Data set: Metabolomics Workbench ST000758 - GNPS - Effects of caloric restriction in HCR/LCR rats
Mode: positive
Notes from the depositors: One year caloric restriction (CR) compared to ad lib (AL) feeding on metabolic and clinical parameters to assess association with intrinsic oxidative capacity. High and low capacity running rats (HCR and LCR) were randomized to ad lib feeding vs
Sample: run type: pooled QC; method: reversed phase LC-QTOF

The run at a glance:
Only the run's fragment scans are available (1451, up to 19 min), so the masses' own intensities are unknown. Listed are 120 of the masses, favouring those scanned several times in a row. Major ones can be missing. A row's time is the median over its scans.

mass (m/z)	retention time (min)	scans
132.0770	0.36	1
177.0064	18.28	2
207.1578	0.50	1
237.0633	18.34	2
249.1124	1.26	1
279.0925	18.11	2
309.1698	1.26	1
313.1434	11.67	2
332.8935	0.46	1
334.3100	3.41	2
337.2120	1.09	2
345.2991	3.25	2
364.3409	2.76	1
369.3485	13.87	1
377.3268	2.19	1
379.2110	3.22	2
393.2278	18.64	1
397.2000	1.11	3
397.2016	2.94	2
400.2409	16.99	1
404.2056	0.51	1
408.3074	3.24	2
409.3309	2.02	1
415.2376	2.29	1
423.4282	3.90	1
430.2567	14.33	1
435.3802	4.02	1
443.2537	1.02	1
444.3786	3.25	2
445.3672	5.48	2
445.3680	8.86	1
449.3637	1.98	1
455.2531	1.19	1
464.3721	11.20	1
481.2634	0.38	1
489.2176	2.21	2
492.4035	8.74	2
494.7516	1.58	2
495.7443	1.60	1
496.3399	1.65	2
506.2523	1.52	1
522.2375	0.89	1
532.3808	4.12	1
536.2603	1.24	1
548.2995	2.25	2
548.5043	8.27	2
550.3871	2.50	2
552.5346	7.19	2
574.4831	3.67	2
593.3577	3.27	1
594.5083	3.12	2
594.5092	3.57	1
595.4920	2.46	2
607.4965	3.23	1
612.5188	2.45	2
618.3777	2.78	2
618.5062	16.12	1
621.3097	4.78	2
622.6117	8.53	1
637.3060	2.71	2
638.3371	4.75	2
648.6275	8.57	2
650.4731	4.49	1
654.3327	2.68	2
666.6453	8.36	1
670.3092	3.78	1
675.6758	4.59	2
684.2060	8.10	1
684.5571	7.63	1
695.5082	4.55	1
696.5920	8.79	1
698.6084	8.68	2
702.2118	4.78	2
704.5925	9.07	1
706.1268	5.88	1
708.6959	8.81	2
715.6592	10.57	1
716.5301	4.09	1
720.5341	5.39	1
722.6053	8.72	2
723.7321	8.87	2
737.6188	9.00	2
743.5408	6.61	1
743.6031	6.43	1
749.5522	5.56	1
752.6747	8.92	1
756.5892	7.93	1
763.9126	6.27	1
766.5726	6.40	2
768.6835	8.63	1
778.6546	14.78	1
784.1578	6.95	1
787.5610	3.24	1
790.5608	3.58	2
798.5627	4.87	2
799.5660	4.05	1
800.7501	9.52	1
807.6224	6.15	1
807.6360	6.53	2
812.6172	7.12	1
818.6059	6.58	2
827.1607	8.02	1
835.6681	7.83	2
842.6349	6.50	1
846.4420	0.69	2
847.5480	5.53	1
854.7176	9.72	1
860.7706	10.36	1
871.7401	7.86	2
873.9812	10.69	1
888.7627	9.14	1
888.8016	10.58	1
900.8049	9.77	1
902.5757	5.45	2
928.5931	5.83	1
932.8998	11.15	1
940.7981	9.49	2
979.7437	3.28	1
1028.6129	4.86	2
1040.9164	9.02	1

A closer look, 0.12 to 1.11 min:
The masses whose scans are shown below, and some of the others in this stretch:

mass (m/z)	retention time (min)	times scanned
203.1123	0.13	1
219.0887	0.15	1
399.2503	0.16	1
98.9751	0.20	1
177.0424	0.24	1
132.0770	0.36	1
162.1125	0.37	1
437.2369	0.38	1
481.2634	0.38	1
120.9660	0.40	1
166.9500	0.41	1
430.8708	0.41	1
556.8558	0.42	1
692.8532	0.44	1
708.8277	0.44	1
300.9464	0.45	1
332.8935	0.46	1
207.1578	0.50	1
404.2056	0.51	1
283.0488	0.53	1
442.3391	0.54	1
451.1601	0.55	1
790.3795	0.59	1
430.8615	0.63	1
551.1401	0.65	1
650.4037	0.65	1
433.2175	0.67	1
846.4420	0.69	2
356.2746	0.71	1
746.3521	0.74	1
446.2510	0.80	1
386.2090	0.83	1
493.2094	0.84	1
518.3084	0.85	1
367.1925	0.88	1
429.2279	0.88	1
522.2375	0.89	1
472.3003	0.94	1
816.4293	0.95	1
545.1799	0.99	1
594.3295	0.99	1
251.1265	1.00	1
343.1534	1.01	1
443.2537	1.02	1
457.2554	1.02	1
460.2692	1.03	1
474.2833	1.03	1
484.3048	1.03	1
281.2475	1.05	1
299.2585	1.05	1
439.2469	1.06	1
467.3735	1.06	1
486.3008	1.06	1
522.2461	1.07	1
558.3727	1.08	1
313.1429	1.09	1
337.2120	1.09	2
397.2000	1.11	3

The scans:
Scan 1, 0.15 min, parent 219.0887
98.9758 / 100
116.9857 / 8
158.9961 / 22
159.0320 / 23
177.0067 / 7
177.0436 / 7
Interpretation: Reads as metal adduct ion.

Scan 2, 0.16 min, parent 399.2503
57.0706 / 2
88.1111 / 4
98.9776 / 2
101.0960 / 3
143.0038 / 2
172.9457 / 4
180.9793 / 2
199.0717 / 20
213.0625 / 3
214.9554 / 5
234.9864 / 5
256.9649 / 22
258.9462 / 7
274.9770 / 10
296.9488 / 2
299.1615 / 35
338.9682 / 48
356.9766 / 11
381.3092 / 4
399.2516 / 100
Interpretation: The ion is C18H40O7P+.

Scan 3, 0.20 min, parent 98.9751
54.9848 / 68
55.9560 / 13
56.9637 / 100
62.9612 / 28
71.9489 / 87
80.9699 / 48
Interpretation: Reads as inorganic or metal-containing ion.

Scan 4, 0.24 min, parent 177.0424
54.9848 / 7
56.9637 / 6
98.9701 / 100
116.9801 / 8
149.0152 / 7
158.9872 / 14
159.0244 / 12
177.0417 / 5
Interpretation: Reads as metal adduct ion. This scan alone may not settle the call.

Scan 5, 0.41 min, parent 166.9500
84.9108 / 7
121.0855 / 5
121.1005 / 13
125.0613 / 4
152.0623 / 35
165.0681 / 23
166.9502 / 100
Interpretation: No confident formula. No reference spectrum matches.

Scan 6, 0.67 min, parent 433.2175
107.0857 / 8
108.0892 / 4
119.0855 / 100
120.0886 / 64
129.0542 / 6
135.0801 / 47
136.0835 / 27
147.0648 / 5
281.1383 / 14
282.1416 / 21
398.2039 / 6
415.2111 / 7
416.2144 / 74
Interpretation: Fragments with one fitting formula: 119.0855 C9H11+, 107.0857 C8H11+. No confident formula. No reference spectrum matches.

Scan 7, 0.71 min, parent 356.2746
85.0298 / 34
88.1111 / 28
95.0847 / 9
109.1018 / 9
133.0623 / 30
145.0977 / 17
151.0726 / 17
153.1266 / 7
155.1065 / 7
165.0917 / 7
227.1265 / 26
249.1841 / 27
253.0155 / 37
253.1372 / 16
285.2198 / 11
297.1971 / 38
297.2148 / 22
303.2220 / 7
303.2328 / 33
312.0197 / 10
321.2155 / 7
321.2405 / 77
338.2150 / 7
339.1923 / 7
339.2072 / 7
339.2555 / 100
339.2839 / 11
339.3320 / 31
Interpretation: Fragments with one fitting formula: 109.1018 C8H13+. No confident formula. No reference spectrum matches.

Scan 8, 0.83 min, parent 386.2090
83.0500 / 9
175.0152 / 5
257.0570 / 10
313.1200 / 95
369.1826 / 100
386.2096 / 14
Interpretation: Best ion formula, uncertain: C19H33NO5P+.
Fragment ions: m/z 83.0500 C5H7O+; m/z 175.0152 C6H8O4P+; m/z 257.0570 C11H14O5P+; m/z 313.1200 C15H22O5P+; m/z 369.1826 C19H30O5P+; m/z 386.2096 C19H33NO5P+ (precursor)

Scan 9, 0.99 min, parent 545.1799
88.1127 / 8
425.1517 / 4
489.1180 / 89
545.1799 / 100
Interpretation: Precursor loses C4H8 to 489.1180. Fragments with one fitting formula: 88.1127 C5H14N+. No confident formula. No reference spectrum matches.

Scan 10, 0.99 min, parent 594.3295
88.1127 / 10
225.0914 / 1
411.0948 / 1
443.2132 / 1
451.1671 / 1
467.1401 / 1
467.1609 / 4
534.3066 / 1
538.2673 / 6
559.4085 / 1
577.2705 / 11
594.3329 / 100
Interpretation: Precursor loses C4H8 to 538.2673. Fragments with one fitting formula: 88.1127 C5H14N+. No confident formula. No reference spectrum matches.

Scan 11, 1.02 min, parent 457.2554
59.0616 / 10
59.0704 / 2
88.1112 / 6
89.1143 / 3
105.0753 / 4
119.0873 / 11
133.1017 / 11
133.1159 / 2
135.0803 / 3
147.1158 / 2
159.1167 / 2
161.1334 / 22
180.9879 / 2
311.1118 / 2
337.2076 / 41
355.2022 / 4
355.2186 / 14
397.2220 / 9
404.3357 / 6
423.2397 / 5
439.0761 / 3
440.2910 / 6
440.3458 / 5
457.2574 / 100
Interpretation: Fragments with one fitting formula: 161.1334 C12H17+, 159.1167 C12H15+, 133.1017 C10H13+. No confident formula. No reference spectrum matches.

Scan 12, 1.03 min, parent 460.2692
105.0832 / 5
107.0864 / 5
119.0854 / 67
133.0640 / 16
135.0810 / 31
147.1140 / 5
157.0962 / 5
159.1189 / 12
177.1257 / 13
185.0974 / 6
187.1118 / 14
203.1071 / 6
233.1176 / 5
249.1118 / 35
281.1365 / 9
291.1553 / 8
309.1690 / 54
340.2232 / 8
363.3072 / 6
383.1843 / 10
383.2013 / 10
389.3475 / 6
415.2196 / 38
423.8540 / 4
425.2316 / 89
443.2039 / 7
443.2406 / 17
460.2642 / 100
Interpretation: Precursor loses H2O + NH3 to 425.2316. Fragments with one fitting formula: 135.0810 C9H11O+, 119.0854 C9H11+, 107.0864 C8H11+. No confident formula. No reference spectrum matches.

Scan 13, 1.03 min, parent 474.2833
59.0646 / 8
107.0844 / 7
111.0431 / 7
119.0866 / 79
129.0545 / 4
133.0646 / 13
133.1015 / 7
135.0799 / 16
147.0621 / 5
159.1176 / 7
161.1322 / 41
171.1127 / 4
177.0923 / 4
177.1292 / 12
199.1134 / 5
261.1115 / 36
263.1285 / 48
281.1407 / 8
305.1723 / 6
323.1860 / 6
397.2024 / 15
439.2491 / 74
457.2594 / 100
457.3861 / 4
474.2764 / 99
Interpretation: Fragments with one fitting formula: 161.1322 C12H17+, 159.1176 C12H15+, 133.1015 C10H13+. No confident formula. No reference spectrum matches.

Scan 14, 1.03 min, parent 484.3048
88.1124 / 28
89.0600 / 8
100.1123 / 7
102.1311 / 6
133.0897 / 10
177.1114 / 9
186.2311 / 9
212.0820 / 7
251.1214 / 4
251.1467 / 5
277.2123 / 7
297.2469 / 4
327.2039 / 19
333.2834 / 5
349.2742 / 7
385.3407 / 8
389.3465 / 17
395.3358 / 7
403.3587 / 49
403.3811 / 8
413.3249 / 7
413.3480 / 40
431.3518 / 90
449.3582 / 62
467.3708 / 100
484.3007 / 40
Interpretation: Fragments with one fitting formula: 100.1123 C6H14N+, 89.0600 C4H9O2+, 88.1124 C5H14N+. No confident formula. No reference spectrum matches.

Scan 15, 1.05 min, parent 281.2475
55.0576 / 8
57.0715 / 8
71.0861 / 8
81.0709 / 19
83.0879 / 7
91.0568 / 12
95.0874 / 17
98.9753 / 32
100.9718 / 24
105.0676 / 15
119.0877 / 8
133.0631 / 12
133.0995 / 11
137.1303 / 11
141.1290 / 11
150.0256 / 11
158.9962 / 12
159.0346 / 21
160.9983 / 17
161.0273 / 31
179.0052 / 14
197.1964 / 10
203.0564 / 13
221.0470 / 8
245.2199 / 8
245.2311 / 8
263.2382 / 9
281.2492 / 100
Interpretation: Best ion formula, uncertain: C18H33O2+. Much of the strong signal is not assigned to this ion.

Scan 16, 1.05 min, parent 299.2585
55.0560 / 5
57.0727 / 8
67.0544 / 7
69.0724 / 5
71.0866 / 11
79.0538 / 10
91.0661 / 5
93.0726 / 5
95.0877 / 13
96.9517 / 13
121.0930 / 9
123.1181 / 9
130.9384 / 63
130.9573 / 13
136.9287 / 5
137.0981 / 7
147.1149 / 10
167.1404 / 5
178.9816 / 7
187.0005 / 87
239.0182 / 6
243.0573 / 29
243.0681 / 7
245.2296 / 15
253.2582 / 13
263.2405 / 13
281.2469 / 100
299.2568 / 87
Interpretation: The ion is C18H35O3+. This scan alone may not settle the call.

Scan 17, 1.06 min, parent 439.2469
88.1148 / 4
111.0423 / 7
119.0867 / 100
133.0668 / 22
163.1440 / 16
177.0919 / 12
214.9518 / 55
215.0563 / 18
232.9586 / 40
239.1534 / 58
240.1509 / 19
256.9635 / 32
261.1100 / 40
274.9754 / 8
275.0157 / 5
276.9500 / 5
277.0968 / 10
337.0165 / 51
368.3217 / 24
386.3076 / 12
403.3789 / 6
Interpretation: Best ion formula, uncertain: C27H35O5+. This scan alone may not settle the call.

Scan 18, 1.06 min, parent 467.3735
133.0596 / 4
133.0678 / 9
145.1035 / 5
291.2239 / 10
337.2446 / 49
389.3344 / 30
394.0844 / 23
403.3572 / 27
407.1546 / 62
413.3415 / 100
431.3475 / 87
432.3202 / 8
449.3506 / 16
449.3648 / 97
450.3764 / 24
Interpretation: Best ion formula, uncertain: C28H51O5+. This scan alone may not settle the call.

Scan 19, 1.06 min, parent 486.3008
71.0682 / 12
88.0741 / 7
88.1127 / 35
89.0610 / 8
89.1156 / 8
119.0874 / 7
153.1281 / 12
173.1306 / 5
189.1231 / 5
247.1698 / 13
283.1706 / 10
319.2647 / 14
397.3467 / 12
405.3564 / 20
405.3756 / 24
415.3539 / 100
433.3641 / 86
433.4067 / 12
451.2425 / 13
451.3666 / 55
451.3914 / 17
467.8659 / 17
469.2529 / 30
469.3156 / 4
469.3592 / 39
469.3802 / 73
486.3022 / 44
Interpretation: Fragments with one fitting formula: 153.1281 C10H17O+, 88.1127 C5H14N+. No confident formula. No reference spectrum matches.

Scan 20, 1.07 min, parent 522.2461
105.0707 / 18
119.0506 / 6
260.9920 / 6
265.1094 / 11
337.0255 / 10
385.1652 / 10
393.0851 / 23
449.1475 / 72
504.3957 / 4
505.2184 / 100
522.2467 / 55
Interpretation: Precursor loses NH3 to 505.2184. Fragments with one fitting formula: 105.0707 C8H9+. No confident formula. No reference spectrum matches.

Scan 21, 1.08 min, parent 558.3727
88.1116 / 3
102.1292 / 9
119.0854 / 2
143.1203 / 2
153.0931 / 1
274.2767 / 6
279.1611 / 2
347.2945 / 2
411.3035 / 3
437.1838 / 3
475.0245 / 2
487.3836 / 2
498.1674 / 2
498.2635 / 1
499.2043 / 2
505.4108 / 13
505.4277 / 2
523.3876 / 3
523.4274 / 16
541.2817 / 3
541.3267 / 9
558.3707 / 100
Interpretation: Fragments with one fitting formula: 119.0854 C9H11+, 88.1116 C5H14N+. No confident formula. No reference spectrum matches.

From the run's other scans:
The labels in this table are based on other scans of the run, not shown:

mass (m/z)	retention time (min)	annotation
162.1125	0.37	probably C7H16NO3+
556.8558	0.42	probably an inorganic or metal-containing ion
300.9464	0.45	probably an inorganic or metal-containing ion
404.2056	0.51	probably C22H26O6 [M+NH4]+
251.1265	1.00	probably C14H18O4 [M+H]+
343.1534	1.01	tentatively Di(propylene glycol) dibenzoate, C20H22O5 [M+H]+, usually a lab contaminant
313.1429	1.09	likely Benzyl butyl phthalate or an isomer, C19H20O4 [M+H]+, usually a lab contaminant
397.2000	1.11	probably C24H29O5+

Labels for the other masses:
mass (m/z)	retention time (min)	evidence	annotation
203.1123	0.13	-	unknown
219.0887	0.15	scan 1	probably a metal adduct ion
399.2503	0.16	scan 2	probably C18H40O7P+
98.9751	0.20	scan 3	probably an inorganic or metal-containing ion
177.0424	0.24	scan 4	probably a metal adduct ion
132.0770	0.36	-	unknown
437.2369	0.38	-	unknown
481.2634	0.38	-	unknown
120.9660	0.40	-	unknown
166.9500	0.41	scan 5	unknown
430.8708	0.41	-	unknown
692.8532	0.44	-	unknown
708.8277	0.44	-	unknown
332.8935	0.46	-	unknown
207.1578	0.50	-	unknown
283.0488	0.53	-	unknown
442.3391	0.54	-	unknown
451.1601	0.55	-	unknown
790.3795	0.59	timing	probably [2M+NH4]+ of the molecule that gives 404.2056 (C22H26O6)
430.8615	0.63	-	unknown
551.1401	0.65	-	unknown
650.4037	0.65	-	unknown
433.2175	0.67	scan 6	unknown
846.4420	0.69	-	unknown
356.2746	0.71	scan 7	unknown
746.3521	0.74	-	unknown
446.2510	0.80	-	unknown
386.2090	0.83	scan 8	tentatively C19H33NO5P+
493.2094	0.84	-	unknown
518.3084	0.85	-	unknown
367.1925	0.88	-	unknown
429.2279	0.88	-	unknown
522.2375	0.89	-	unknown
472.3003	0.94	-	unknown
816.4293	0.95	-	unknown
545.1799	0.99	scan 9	unknown
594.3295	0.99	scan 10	unknown
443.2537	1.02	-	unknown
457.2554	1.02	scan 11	unknown
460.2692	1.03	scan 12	unknown
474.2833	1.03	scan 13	unknown
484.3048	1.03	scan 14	unknown
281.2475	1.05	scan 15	tentatively C18H33O2+ (the spectrum may be mixed)
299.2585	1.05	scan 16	probably C18H35O3+
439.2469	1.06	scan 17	tentatively C27H35O5+
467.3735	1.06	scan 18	tentatively C28H51O5+
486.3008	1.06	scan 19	unknown
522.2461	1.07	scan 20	unknown
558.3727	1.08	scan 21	unknown
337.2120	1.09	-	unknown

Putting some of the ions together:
- At 0.51 min, 2 masses probably come from one molecule, C22H26O6: 404.2056 [M+NH4]+ and 790.3795 [2M+NH4]+.